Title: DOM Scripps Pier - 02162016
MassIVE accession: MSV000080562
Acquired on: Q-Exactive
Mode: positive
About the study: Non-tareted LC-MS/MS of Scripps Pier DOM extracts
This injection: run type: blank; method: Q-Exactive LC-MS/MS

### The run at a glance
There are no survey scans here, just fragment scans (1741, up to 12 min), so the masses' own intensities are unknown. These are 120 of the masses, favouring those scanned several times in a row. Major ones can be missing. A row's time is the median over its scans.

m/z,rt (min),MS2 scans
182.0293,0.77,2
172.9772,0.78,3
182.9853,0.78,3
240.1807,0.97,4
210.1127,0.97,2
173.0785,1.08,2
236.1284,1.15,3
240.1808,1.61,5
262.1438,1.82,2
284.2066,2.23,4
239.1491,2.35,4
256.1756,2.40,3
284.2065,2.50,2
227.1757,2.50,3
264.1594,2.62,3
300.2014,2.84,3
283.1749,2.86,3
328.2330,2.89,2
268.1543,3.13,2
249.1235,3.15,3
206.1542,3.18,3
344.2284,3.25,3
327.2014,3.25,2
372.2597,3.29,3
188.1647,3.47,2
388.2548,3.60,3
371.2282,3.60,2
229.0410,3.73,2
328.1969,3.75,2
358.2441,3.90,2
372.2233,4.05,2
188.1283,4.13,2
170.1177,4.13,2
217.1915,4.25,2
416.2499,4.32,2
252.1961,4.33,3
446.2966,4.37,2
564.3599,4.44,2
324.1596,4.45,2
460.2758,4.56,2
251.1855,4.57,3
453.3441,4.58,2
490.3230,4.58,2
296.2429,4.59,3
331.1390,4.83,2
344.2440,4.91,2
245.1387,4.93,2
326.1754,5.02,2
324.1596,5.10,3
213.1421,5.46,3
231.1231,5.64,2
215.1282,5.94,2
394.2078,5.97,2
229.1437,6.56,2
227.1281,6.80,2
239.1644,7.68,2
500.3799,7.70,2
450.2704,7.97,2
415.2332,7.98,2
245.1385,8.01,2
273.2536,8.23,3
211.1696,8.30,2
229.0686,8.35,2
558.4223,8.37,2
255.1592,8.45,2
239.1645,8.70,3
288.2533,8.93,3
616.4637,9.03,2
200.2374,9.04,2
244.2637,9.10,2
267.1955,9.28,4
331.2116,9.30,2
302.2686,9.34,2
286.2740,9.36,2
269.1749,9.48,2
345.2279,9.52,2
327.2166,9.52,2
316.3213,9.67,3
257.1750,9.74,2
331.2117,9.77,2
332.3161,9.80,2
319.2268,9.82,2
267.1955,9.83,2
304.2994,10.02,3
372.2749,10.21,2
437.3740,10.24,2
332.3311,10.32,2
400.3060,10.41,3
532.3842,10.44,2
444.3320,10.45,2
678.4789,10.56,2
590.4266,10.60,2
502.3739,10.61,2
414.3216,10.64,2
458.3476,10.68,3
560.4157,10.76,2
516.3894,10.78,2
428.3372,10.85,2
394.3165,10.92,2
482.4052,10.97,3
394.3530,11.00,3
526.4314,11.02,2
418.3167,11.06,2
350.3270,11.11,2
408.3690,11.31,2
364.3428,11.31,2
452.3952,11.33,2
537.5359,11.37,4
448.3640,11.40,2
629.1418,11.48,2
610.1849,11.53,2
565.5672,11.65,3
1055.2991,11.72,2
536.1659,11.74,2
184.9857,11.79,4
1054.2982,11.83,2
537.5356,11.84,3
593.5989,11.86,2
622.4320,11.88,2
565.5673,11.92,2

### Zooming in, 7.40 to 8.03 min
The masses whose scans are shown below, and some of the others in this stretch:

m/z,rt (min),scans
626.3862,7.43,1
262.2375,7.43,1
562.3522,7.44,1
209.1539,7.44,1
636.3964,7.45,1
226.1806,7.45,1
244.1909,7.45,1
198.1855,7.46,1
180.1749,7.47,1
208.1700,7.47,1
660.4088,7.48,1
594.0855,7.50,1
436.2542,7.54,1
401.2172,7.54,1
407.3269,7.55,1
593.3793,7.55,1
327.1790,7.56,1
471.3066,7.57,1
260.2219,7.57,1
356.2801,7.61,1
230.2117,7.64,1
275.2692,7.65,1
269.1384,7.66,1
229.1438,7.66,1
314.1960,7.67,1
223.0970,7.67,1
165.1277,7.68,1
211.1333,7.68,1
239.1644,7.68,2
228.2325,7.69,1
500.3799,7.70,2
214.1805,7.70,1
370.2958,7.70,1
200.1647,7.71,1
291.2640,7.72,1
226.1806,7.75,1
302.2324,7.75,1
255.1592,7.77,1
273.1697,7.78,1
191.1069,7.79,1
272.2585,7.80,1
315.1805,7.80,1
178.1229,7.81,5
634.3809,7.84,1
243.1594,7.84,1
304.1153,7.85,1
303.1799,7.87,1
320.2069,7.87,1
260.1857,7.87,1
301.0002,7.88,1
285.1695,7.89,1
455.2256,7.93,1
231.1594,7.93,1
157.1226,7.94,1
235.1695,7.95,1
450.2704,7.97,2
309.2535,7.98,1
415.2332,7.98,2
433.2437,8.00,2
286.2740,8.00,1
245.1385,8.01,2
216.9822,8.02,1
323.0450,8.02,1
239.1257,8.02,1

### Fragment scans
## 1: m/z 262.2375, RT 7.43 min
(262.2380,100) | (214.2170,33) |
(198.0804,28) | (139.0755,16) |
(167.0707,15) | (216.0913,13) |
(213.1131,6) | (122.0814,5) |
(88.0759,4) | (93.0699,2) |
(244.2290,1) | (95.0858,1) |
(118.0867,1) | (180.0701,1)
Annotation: Best ion formula, uncertain: C14H32NO3+.

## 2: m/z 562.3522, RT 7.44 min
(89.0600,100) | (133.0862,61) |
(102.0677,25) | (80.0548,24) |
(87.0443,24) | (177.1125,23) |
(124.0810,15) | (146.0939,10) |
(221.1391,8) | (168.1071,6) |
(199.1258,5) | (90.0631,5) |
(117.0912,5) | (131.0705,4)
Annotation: Best ion formula, uncertain: C28H53NO8P+. This spectrum alone may not be enough to confirm it. Confidence 0.57.
Peak formulas, by exact mass:
  m/z 87.0443 C4H7O2+
  m/z 117.0912 C6H13O2+
  m/z 131.0705 C6H11O3+

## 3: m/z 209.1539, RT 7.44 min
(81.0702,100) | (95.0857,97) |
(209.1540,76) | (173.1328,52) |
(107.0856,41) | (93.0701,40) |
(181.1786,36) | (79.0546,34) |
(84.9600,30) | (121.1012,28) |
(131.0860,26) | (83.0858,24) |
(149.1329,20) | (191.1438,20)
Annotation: Composition C13H21O2+; not identified further. Confidence 1.00.
Peak formulas, by exact mass:
  m/z 79.0546 C6H7+ loss of C7H14O2
  m/z 81.0702 C6H9+ loss of C7H12O2
  m/z 83.0858 C6H11+ loss of C7H10O2
  m/z 93.0701 C7H9+ loss of C6H12O2
  m/z 95.0857 C7H11+ loss of C6H10O2
  m/z 107.0856 C8H11+ loss of C5H10O2
  m/z 121.1012 C9H13+ loss of C4H8O2
  m/z 131.0860 C10H11+
  m/z 149.1329 C11H17+ loss of C2H4O2
  m/z 173.1328 C13H17+ loss of 2 H2O
  m/z 191.1438 C13H19O+ loss of H2O
  m/z 209.1540 precursor

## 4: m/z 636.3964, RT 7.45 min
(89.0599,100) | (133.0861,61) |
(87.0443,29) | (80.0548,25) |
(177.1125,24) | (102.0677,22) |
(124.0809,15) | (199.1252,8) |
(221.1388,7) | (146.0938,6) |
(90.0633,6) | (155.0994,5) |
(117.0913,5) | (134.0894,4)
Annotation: Low-mass fragments fit 133.0861 C6H13O3+, 89.0599 C4H9O2+, 87.0443 C4H7O2+. Formula: undetermined. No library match.

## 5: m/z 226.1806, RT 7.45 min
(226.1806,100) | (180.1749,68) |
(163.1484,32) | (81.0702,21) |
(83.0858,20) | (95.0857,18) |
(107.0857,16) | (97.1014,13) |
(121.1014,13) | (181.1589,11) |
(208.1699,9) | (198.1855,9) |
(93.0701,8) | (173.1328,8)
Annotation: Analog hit: Brassylic acid | O=C(O)CCCCCCCCCCCC(=O)O | [M+H-H2O]+ | delta -0.9840 | +HN -O. That gives C13H24NO2+. Likely change: O replaced by NH (such as acid to amide). Treat the relationship as a lead only.
Peak formulas, by exact mass:
  m/z 81.0702 C6H9+ loss of C7H15NO2
  m/z 83.0858 C6H11+ loss of C7H13NO2
  m/z 93.0701 C7H9+ loss of C6H15NO2
  m/z 95.0857 C7H11+ loss of C6H13NO2
  m/z 97.1014 C7H13+ loss of C6H11NO2
  m/z 107.0857 C8H11+ loss of C5H13NO2
  m/z 121.1014 C9H13+ loss of C4H11NO2
  m/z 163.1484 C12H19+ loss of CH5NO2
  m/z 173.1328 C13H17+ loss of 2 H2O + NH3
  m/z 180.1749 C12H22N+ loss of CH2O2
  m/z 181.1589 C12H21O+ loss of CH3NO
  m/z 208.1699 C13H22NO+ loss of H2O
  m/z 226.1806 precursor

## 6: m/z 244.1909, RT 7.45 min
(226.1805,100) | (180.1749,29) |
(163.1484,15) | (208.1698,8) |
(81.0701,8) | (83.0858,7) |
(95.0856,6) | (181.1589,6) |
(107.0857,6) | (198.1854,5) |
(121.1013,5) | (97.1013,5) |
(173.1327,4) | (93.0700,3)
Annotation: Ion C13H26NO3+, likely [M+H]+ of C13H25NO3; structure open. Confidence 0.99. Class: Fatty Acyls.
Peak formulas, by exact mass:
  m/z 81.0701 C6H9+ loss of C7H17NO3
  m/z 83.0858 C6H11+ loss of C7H15NO3
  m/z 95.0856 C7H11+ loss of C6H15NO3
  m/z 97.1013 C7H13+ loss of C6H13NO3
  m/z 107.0857 C8H11+
  m/z 121.1013 C9H13+
  m/z 163.1484 C12H19+
  m/z 173.1327 C13H17+
  m/z 180.1749 C12H22N+ loss of CH2O2 + H2O
  m/z 181.1589 C12H21O+ loss of CH5NO2
  m/z 198.1854 C12H24NO+ loss of CH2O2
  m/z 208.1698 C13H22NO+ loss of 2 H2O
  m/z 226.1805 C13H24NO2+ loss of H2O
Chance of each structure for C13H25NO3 [M+H]+:
  13-amino-13-oxotridecanoic acid, NC(=O)CCCCCCCCCCCC(=O)O (in silico), p=0.21
  other, p=0.79

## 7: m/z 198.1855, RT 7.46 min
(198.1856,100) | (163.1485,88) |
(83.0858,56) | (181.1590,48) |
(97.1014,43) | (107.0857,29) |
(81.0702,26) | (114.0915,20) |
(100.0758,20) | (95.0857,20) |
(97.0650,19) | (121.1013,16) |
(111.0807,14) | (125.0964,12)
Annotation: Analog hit: 3-hydroxylauric acid | CCCCCCCCCC(O)CC(=O)O | [M+H-H2O]+ | delta -0.9840 | +HN -O. Ion formula C12H24NO+. Likely change: O replaced by NH (such as acid to amide).
Peak formulas, by exact mass:
  m/z 81.0702 C6H9+ loss of C6H15NO
  m/z 83.0858 C6H11+ loss of C6H13NO
  m/z 95.0857 C7H11+ loss of C5H13NO
  m/z 97.0650 C6H9O+ loss of C6H15N
  m/z 97.1014 C7H13+ loss of C5H11NO
  m/z 100.0758 C5H10NO+ loss of C7H14
  m/z 107.0857 C8H11+
  m/z 111.0807 C7H11O+ loss of C5H13N
  m/z 114.0915 C6H12NO+ loss of C6H12
  m/z 121.1013 C9H13+
  m/z 125.0964 C8H13O+ loss of C4H11N
  m/z 163.1485 C12H19+ loss of H2O + NH3
  m/z 181.1590 C12H21O+ loss of NH3
  m/z 198.1856 precursor

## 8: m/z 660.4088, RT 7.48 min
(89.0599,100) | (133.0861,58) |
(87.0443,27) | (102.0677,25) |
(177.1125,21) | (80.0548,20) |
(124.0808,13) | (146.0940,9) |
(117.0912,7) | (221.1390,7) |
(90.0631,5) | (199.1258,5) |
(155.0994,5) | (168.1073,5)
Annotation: Low-mass fragments fit 133.0861 C6H13O3+, 117.0912 C6H13O2+, 89.0599 C4H9O2+, 87.0443 C4H7O2+. Formula: undetermined. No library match.

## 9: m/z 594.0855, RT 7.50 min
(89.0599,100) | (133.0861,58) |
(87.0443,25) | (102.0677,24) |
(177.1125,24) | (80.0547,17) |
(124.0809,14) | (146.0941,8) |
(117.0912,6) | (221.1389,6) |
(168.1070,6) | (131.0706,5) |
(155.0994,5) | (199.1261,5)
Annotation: Low-mass fragments fit 133.0861 C6H13O3+, 131.0706 C6H11O3+, 117.0912 C6H13O2+, 89.0599 C4H9O2+, 87.0443 C4H7O2+. Formula: undetermined. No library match.

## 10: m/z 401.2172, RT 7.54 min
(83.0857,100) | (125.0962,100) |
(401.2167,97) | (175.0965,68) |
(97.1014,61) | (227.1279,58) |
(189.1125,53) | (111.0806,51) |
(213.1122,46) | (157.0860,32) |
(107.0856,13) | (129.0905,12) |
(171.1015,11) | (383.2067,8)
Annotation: Best ion formula, uncertain: C20H33O8+. Confidence 0.70.
Peak formulas, by exact mass:
  m/z 83.0857 C6H11+
  m/z 97.1014 C7H13+
  m/z 107.0856 C8H11+
  m/z 111.0806 C7H11O+
  m/z 125.0962 C8H13O+
  m/z 129.0905 C7H13O2+
  m/z 157.0860 C8H13O3+
  m/z 171.1015 C9H15O3+
  m/z 175.0965 C8H15O4+
  m/z 189.1125 C9H17O4+
  m/z 213.1122 C11H17O4+ loss of C9H16O4
  m/z 227.1279 C12H19O4+ loss of C8H14O4
  m/z 383.2067 C20H31O7+ loss of H2O
  m/z 401.2167 precursor

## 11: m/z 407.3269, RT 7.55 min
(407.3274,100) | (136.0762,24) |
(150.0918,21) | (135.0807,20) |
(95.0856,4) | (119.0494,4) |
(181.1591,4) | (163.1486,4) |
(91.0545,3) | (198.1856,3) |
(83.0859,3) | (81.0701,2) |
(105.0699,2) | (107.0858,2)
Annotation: Formula candidates: C24H43N2O3+ 0.72. Top candidate: [M+H]+ of C24H42N2O3. Assuming C24H43N2O3+: assigned ions: 198.1856 C12H24NO+, 181.1591 C12H21O+, 163.1486 C12H19+, 150.0918 C9H12NO+, 136.0762 C8H10NO+, 135.0807 C9H11O+, 119.0494 C8H7O+, 107.0858 C8H11+, 105.0699 C8H9+, 95.0856 C7H11+, 91.0545 C7H7+, 83.0859 C6H11+, 81.0701 C6H9+. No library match.

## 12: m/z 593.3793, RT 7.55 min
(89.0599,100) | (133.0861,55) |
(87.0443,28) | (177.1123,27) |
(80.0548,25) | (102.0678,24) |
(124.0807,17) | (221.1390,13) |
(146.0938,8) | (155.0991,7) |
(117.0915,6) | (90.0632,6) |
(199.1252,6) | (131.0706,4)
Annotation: Low-mass fragments fit 133.0861 C6H13O3+, 117.0915 C6H13O2+, 89.0599 C4H9O2+, 87.0443 C4H7O2+. Formula: undetermined. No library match.

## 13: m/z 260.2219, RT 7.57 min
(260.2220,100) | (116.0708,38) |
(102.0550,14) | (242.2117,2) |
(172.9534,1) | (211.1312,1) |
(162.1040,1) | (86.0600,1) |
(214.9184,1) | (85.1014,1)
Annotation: Ion C14H30NO3+, likely [M+H]+ of C14H29NO3; structure open. Confidence 0.89.
Peak formulas, by exact mass:
  m/z 102.0550 C4H8NO2+ loss of C10H22O
  m/z 116.0708 C5H10NO2+ loss of C9H20O
  m/z 242.2117 C14H28NO2+ loss of H2O
  m/z 260.2220 precursor

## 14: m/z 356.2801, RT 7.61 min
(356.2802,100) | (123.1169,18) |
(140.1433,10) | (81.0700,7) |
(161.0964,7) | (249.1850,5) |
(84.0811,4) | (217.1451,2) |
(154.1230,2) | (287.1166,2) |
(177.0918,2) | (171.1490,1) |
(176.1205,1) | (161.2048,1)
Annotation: Ion C20H38NO4+, likely [M+H]+ of C20H37NO4; structure open. Confidence 0.94. Class: Fatty Acyls.
Peak formulas, by exact mass:
  m/z 81.0700 C6H9+
  m/z 84.0811 C5H10N+
  m/z 123.1169 C9H15+
  m/z 140.1433 C9H18N+
  m/z 154.1230 C9H16NO+
  m/z 161.0964 C11H13O+
  m/z 177.0918 C11H13O2+
  m/z 356.2802 precursor
Chance of each structure for C20H37NO4 [M+H]+:
  COC(=O)CCCCCCCCC(=O)OC1CC(C)(C)NC(C)(C)C1 (in silico), p=0.20
  other, p=0.80

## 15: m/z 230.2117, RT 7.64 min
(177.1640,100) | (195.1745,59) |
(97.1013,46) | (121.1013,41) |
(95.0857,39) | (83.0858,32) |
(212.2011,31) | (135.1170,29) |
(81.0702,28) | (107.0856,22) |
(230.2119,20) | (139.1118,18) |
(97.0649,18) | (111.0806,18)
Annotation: Composition C13H28NO2+; not identified further. Confidence 0.99. Class: Fatty Acyls.
Peak formulas, by exact mass:
  m/z 81.0702 C6H9+
  m/z 83.0858 C6H11+ loss of C7H17NO2
  m/z 95.0857 C7H11+
  m/z 97.0649 C6H9O+
  m/z 97.1013 C7H13+ loss of C6H15NO2
  m/z 107.0856 C8H11+
  m/z 111.0806 C7H11O+
  m/z 121.1013 C9H13+
  m/z 135.1170 C10H15+
  m/z 177.1640 C13H21+ loss of 2 H2O + NH3
  m/z 195.1745 C13H23O+ loss of H2O + NH3
  m/z 212.2011 C13H26NO+ loss of H2O
  m/z 230.2119 precursor

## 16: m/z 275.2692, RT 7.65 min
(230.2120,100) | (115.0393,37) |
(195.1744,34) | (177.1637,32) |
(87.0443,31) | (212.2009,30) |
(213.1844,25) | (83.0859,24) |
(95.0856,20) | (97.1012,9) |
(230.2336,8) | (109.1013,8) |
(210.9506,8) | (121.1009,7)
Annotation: Neutral losses: C2H7N to 230.2120. Low-mass fragments fit 97.1012 C7H13+. Formula: undetermined. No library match.

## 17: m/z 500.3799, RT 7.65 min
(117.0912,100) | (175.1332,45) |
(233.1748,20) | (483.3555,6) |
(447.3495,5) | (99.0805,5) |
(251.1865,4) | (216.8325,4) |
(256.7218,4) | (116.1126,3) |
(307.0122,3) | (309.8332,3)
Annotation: Likely PPG (8), CC(O)COC(C)COC(C)COC(C)COC(C)COC(C)COC(C)COC(C)CO (C24H50O9, [M+NH4]+). Confidence 0.76. Class: Organooxygen compounds.
Peak formulas, by exact mass:
  m/z 99.0805 C6H11O+
  m/z 117.0912 C6H13O2+
  m/z 175.1332 C9H19O3+
  m/z 233.1748 C12H25O4+
  m/z 251.1865 C12H27O5+
  m/z 483.3555 C24H51O9+ loss of NH3
Chance of each structure for C24H50O9 [M+NH4]+:
  PPG (8), CC(O)COC(C)COC(C)COC(C)COC(C)COC(C)COC(C)COC(C)CO, p=0.76
  OCCCOCCCOCCCOCCCOCCCOCCCOCCCOCCCO, p=0.05
  CC(O)COC(C)COC(C)COC(C)COCC(C)OCC(C)OCC(C)OCC(C)O, p=0.04
  other, p=0.15

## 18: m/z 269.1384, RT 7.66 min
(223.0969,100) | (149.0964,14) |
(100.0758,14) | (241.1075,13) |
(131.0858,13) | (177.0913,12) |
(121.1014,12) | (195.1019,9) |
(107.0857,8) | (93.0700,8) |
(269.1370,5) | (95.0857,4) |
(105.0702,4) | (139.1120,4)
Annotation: Ion C14H21O5+, likely [M+H]+ of C14H20O5; structure open. Confidence 0.97.
Peak formulas, by exact mass:
  m/z 93.0700 C7H9+ loss of C7H12O5
  m/z 107.0857 C8H11+ loss of C6H10O5
  m/z 121.1014 C9H13+ loss of C5H8O5
  m/z 131.0858 C10H11+ loss of C4H10O5
  m/z 149.0964 C10H13O+ loss of C4H8O4
  m/z 177.0913 C11H13O2+ loss of C3H8O3
  m/z 195.1019 C11H15O3+ loss of C3H6O2
  m/z 223.0969 C12H15O4+ loss of C2H6O
  m/z 241.1075 C12H17O5+ loss of C2H4
  m/z 269.1370 precursor

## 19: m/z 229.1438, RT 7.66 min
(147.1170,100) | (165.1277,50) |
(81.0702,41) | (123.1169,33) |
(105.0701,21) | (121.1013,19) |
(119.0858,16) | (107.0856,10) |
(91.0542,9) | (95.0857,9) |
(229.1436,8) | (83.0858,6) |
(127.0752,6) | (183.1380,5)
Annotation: FA 12:2;O2, C12H20O4, [M+H]+ (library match). Compound class: fatty acid.
Peak formulas, by exact mass:
  m/z 81.0702 C6H9+ loss of C6H12O4
  m/z 83.0858 C6H11+ loss of C6H10O4
  m/z 91.0542 C7H7+
  m/z 95.0857 C7H11+ loss of C5H10O4
  m/z 105.0701 C8H9+
  m/z 107.0856 C8H11+ loss of C4H10O4
  m/z 119.0858 C9H11+
  m/z 121.1013 C9H13+ loss of C3H8O4
  m/z 123.1169 C9H15+ loss of C3H6O4
  m/z 127.0752 C7H11O2+ loss of C5H10O2
  m/z 147.1170 C11H15+
  m/z 165.1277 C11H17O+ loss of CH2O2 + H2O
  m/z 183.1380 C11H19O2+ loss of CH2O2
  m/z 229.1436 precursor

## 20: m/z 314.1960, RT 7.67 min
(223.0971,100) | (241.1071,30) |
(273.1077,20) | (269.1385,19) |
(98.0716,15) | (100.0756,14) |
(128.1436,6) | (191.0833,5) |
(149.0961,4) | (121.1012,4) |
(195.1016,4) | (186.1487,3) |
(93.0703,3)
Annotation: Neutral losses: C2H7N to 269.1385. Low-mass fragments fit 128.1436 C8H18N+, 100.0756 C5H10NO+, 98.0716 C4H8N3+. Formula candidates: C16H28NO5+ 0.32. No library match.

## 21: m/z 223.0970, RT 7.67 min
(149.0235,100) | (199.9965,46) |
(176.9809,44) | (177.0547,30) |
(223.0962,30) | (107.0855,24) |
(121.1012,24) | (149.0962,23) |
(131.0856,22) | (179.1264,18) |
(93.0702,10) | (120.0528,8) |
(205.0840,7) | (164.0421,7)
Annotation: Composition C12H15O4+; not identified further. May be an in-source fragment. Confidence 1.00.
Peak formulas, by exact mass:
  m/z 93.0702 C7H9+ loss of C5H6O4
  m/z 107.0855 C8H11+ loss of C4H4O4
  m/z 121.1012 C9H13+ loss of C3H2O4
  m/z 131.0856 C10H11+ loss of C2H4O4
  m/z 149.0235 C8H5O3+ loss of C4H10O
  m/z 149.0962 C10H13O+ loss of C2H2O3
  m/z 177.0547 C10H9O3+ loss of C2H6O
  m/z 223.0962 precursor

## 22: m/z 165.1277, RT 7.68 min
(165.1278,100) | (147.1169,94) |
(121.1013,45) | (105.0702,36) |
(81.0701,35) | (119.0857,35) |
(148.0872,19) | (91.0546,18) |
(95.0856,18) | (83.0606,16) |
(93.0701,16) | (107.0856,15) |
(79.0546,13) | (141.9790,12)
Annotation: Composition C11H17O+; not identified further. Confidence 1.00. Class: Organooxygen compounds.
Peak formulas, by exact mass:
  m/z 79.0546 C6H7+ loss of C5H10O
  m/z 81.0701 C6H9+ loss of C5H8O
  m/z 91.0546 C7H7+ loss of C4H10O
  m/z 93.0701 C7H9+ loss of C4H8O
  m/z 95.0856 C7H11+ loss of C4H6O
  m/z 105.0702 C8H9+ loss of C3H8O
  m/z 107.0856 C8H11+ loss of C3H6O
  m/z 119.0857 C9H11+ loss of C2H6O
  m/z 121.1013 C9H13+ loss of C2H4O
  m/z 147.1169 C11H15+ loss of H2O
  m/z 165.1278 precursor

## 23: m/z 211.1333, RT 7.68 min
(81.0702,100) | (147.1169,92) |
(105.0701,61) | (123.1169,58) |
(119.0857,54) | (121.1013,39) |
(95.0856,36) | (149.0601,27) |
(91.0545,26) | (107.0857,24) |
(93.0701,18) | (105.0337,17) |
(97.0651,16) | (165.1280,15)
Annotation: Elutes with scan 19, and the two masses fit one molecule, C12H20O4, as [M+H]+ there and [M+H-H2O]+ here. So this ion is probably C12H19O3+.
Peak formulas, by exact mass:
  m/z 81.0702 C6H9+ loss of C6H10O3
  m/z 91.0545 C7H7+ loss of C5H12O3
  m/z 93.0701 C7H9+ loss of C5H10O3
  m/z 95.0856 C7H11+ loss of C5H8O3
  m/z 97.0651 C6H9O+ loss of C6H10O2
  m/z 105.0701 C8H9+ loss of C4H10O3
  m/z 107.0857 C8H11+ loss of C4H8O3
  m/z 119.0857 C9H11+ loss of C3H8O3
  m/z 121.1013 C9H13+ loss of C3H6O3
  m/z 123.1169 C9H15+ loss of C3H4O3
  m/z 147.1169 C11H15+ loss of CH2O2 + H2O
  m/z 165.1280 C11H17O+ loss of CH2O2

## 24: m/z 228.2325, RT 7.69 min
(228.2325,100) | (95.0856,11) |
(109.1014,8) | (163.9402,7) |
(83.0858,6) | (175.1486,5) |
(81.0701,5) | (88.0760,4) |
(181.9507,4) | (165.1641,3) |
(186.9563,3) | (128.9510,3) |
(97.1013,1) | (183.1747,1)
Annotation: Ion C14H30NO+, likely [M+H]+ of C14H29NO; structure open. Confidence 0.79.
Peak formulas, by exact mass:
  m/z 81.0701 C6H9+
  m/z 83.0858 C6H11+ loss of C8H19NO
  m/z 88.0760 C4H10NO+ loss of C10H20
  m/z 95.0856 C7H11+
  m/z 97.1013 C7H13+ loss of C7H17NO
  m/z 109.1014 C8H13+
  m/z 165.1641 C12H21+
  m/z 183.1747 C12H23O+ loss of C2H7N
  m/z 228.2325 precursor

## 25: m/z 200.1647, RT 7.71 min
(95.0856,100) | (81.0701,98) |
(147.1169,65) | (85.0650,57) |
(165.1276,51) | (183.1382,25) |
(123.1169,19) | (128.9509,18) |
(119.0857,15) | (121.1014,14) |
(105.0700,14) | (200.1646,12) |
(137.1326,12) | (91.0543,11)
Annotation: Composition C11H22NO2+; not identified further. Confidence 0.96.
Peak formulas, by exact mass:
  m/z 81.0701 C6H9+ loss of C5H13NO2
  m/z 85.0650 C5H9O+ loss of C6H13NO
  m/z 91.0543 C7H7+
  m/z 95.0856 C7H11+ loss of C4H11NO2
  m/z 105.0700 C8H9+
  m/z 119.0857 C9H11+
  m/z 121.1014 C9H13+
  m/z 123.1169 C9H15+ loss of C2H7NO2
  m/z 137.1326 C10H17+ loss of CH5NO2
  m/z 147.1169 C11H15+ loss of 2 H2O + NH3
  m/z 165.1276 C11H17O+ loss of H2O + NH3
  m/z 183.1382 C11H19O2+ loss of NH3
  m/z 200.1646 precursor

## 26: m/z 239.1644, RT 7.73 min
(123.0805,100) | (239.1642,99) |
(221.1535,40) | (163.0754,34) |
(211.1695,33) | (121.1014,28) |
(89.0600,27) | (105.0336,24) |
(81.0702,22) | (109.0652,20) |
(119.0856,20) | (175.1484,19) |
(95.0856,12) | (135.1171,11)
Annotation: Composition C14H23O3+; not identified further. Confidence 1.00.
Peak formulas, by exact mass:
  m/z 81.0702 C6H9+ loss of C8H14O3
  m/z 95.0856 C7H11+ loss of C7H12O3
  m/z 105.0336 C7H5O+
  m/z 109.0652 C7H9O+ loss of C7H14O2
  m/z 119.0856 C9H11+ loss of C5H12O3
  m/z 121.1014 C9H13+ loss of C5H10O3
  m/z 123.0805 C8H11O+ loss of C6H12O2
  m/z 135.1171 C10H15+ loss of C4H8O3
  m/z 175.1484 C13H19+ loss of CH2O2 + H2O
  m/z 211.1695 C13H23O2+ loss of CO
  m/z 221.1535 C14H21O2+ loss of H2O
  m/z 239.1642 precursor

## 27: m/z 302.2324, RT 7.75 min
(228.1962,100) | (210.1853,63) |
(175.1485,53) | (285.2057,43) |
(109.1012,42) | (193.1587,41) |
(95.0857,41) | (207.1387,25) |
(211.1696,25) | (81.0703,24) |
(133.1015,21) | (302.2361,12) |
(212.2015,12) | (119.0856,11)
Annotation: Composition C16H32NO4+; not identified further. Confidence 0.93.
Peak formulas, by exact mass:
  m/z 81.0703 C6H9+
  m/z 95.0857 C7H11+
  m/z 109.1012 C8H13+ loss of C8H19NO4
  m/z 119.0856 C9H11+
  m/z 133.1015 C10H13+
  m/z 175.1485 C13H19+
  m/z 193.1587 C13H21O+
  m/z 207.1387 C13H19O2+
  m/z 210.1853 C13H24NO+ loss of C3H8O3
  m/z 211.1696 C13H23O2+ loss of C3H9NO2
  m/z 212.2015 C13H26NO+ loss of C3H6O3
  m/z 228.1962 C13H26NO2+ loss of C3H6O2
  m/z 285.2057 C16H29O4+ loss of NH3
  m/z 302.2361 precursor

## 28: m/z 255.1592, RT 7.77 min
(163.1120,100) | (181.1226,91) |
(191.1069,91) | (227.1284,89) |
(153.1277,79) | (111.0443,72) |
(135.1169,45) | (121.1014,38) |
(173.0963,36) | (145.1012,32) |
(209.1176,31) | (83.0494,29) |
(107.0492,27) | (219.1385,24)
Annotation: Composition C14H23O4+; not identified further. Confidence 1.00.
Peak formulas, by exact mass:
  m/z 83.0494 C5H7O+ loss of C9H16O3
  m/z 107.0492 C7H7O+ loss of C7H16O3
  m/z 111.0443 C6H7O2+ loss of C8H16O2
  m/z 121.1014 C9H13+ loss of C5H10O4
  m/z 135.1169 C10H15+ loss of C4H8O4
  m/z 145.1012 C11H13+
  m/z 153.1277 C10H17O+ loss of C4H6O3
  m/z 163.1120 C11H15O+ loss of C3H8O3
  m/z 173.0963 C12H13O+
  m/z 181.1226 C11H17O2+ loss of C3H6O2
  m/z 191.1069 C12H15O2+
  m/z 209.1176 C12H17O3+ loss of C2H6O
  m/z 219.1385 C14H19O2+ loss of 2 H2O
  m/z 227.1284 C12H19O4+ loss of C2H4

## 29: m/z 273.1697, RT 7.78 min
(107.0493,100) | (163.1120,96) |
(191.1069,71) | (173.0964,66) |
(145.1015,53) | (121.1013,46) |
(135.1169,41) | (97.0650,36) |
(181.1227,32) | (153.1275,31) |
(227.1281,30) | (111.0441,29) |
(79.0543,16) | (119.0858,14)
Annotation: Ion C14H25O5+, likely [M+H]+ of C14H24O5; structure open. Confidence 0.99.
Peak formulas, by exact mass:
  m/z 79.0543 C6H7+ loss of C8H18O5
  m/z 97.0650 C6H9O+ loss of C8H16O4
  m/z 107.0493 C7H7O+
  m/z 111.0441 C6H7O2+ loss of C8H18O3
  m/z 119.0858 C9H11+
  m/z 121.1013 C9H13+ loss of C5H12O5
  m/z 135.1169 C10H15+ loss of C4H10O5
  m/z 145.1015 C11H13+
  m/z 153.1275 C10H17O+ loss of C4H8O4
  m/z 163.1120 C11H15O+
  m/z 173.0964 C12H13O+
  m/z 181.1227 C11H17O2+ loss of C3H8O3
  m/z 191.1069 C12H15O2+
  m/z 227.1281 C12H19O4+ loss of C2H6O
Chance of each structure for C14H24O5 [M+H]+:
  dimethyl (E)-4-hydroxydodec-2-enedioate, COC(=O)C=CC(O)CCCCCCCC(=O)OC, p=0.18
  other, p=0.82

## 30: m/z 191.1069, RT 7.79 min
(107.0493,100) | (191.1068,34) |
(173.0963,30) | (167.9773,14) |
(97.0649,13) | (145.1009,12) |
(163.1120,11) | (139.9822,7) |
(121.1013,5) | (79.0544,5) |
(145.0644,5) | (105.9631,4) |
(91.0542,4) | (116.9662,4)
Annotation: Composition C12H15O2+; not identified further. Confidence 1.00.
Peak formulas, by exact mass:
  m/z 79.0544 C6H7+ loss of C6H8O2
  m/z 91.0542 C7H7+ loss of C5H8O2
  m/z 97.0649 C6H9O+ loss of C6H6O
  m/z 107.0493 C7H7O+ loss of C5H8O
  m/z 121.1013 C9H13+ loss of C3H2O2
  m/z 145.0644 C10H9O+ loss of C2H6O
  m/z 145.1009 C11H13+ loss of CH2O2
  m/z 163.1120 C11H15O+ loss of CO
  m/z 173.0963 C12H13O+ loss of H2O
  m/z 191.1068 precursor

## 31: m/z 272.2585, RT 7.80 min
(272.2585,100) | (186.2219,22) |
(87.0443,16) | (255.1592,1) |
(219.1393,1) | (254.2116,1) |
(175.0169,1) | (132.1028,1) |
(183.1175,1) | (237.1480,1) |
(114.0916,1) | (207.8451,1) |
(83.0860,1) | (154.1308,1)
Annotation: [M]+ of C16H34NO2; probably 3-carboxypropyl-decyl-dimethylazanium, CCCCCCCCCC[N+](C)(C)CCCC(=O)O or a near isomer. Confidence 0.75. Class: Fatty Acyls.
Peak formulas, by exact mass:
  m/z 87.0443 C4H7O2+ loss of C12H27N
  m/z 186.2219 C12H28N+ loss of C4H6O2
  m/z 272.2585 precursor

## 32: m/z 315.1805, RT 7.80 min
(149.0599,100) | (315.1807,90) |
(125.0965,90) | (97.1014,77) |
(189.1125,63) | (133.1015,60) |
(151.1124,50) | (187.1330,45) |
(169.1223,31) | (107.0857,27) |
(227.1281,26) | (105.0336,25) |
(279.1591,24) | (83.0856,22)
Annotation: Neutral losses: 2 H2O to 279.1591, C6H10O4 to 169.1223. Formula candidates: C16H27O6+ 0.89. Assuming C16H27O6+: fragment formulas: 279.1591 C16H23O4+, 227.1281 C12H19O4+, 189.1125 C9H17O4+, 187.1330 C10H19O3+, 169.1223 C10H17O2+, 151.1124 C10H15O+, 149.0599 C9H9O2+, 133.1015 C10H13+, 125.0965 C8H13O+, 107.0857 C8H11+, 105.0336 C7H5O+, 97.1014 C7H13+, 83.0856 C6H11+. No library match.

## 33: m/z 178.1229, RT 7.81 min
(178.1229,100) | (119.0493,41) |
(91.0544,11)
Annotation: Composition C11H16NO+; not identified further. Confidence 1.00.
Peak formulas, by exact mass:
  m/z 91.0544 C7H7+ loss of C4H9NO
  m/z 119.0493 C8H7O+ loss of C3H9N
  m/z 178.1229 precursor

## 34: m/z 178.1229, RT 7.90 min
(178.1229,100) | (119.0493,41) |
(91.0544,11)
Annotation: Composition C11H16NO+; not identified further. Confidence 1.00.
Peak formulas, by exact mass:
  m/z 91.0544 C7H7+ loss of C4H9NO
  m/z 119.0493 C8H7O+ loss of C3H9N
  m/z 178.1229 precursor

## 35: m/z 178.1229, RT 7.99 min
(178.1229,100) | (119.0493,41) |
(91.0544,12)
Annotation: Composition C11H16NO+; not identified further. Confidence 1.00.
Peak formulas, by exact mass:
  m/z 91.0544 C7H7+ loss of C4H9NO
  m/z 119.0493 C8H7O+ loss of C3H9N
  m/z 178.1229 precursor

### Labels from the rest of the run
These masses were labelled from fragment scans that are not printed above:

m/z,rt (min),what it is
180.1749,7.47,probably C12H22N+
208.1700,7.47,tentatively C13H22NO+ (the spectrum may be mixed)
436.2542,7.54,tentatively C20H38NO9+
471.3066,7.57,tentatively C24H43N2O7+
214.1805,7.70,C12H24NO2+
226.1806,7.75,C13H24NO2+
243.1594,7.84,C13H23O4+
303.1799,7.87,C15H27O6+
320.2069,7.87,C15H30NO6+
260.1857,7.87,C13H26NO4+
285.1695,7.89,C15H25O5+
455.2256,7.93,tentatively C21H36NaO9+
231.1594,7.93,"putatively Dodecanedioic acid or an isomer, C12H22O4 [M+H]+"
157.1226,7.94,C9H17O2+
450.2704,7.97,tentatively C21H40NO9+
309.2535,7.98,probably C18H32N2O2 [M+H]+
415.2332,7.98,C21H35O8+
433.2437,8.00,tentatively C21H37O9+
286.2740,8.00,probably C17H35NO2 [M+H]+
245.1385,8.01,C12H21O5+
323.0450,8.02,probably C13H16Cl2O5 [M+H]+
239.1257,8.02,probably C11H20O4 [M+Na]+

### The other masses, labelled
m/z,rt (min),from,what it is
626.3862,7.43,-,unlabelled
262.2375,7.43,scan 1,tentatively C14H32NO3+
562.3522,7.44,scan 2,tentatively C28H53NO8P+
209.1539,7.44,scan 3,C13H21O2+
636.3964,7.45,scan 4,unlabelled
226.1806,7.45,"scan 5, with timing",probably [M+H-H2O]+ of the molecule that gives 244.1909 (C13H25NO3)
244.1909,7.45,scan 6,probably C13H25NO3 [M+H]+
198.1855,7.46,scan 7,C12H24NO+
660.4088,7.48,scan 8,unlabelled
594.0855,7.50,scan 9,unlabelled
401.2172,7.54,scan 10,tentatively C20H33O8+
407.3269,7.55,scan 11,unlabelled
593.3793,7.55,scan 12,unlabelled
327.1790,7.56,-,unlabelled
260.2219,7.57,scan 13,probably C14H29NO3 [M+H]+
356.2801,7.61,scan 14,probably C20H37NO4 [M+H]+
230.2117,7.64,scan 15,C13H28NO2+
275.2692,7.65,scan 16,unlabelled
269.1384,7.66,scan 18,probably C14H20O5 [M+H]+
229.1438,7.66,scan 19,"putatively FA 12:2;O2, C12H20O4 [M+H]+"
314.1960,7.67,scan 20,unlabelled
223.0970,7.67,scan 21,C12H15O4+
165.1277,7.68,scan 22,C11H17O+
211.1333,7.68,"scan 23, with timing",probably [M+H-H2O]+ of the molecule that gives 229.1438 (putatively FA 12:2;O2)
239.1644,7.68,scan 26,C14H23O3+
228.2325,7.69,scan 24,probably C14H29NO [M+H]+
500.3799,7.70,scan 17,"likely PPG (8), C24H50O9 [M+NH4]+, usually a lab contaminant"
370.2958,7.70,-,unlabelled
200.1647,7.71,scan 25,C11H22NO2+
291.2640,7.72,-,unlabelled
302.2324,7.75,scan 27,C16H32NO4+
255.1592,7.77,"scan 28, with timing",probably [M+H-H2O]+ of the molecule that gives 273.1697 (C14H24O5)
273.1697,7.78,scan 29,probably C14H24O5 [M+H]+
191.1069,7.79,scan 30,C12H15O2+
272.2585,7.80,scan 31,"likely 3-carboxypropyl-decyl-dimethylazanium or an isomer, C16H34NO2 [M]+, usually a lab contaminant"
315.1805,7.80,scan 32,unlabelled
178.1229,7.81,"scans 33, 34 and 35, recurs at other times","C11H16NO+ (perhaps background, or a peak's tail)"
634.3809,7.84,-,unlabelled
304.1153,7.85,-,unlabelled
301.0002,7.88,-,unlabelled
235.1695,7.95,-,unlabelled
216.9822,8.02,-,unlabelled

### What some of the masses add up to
- At 7.45 min, 2 masses probably come from one molecule, C13H25NO3: 244.1909 [M+H]+ and 226.1806 [M+H-H2O]+.
- At 7.66 min, 2 masses probably come from one molecule, putatively FA 12:2;O2 (C12H20O4): 229.1438 [M+H]+ and 211.1333 [M+H-H2O]+.
- At 7.78 min, 2 masses probably come from one molecule, C14H24O5: 273.1697 [M+H]+ and 255.1592 [M+H-H2O]+.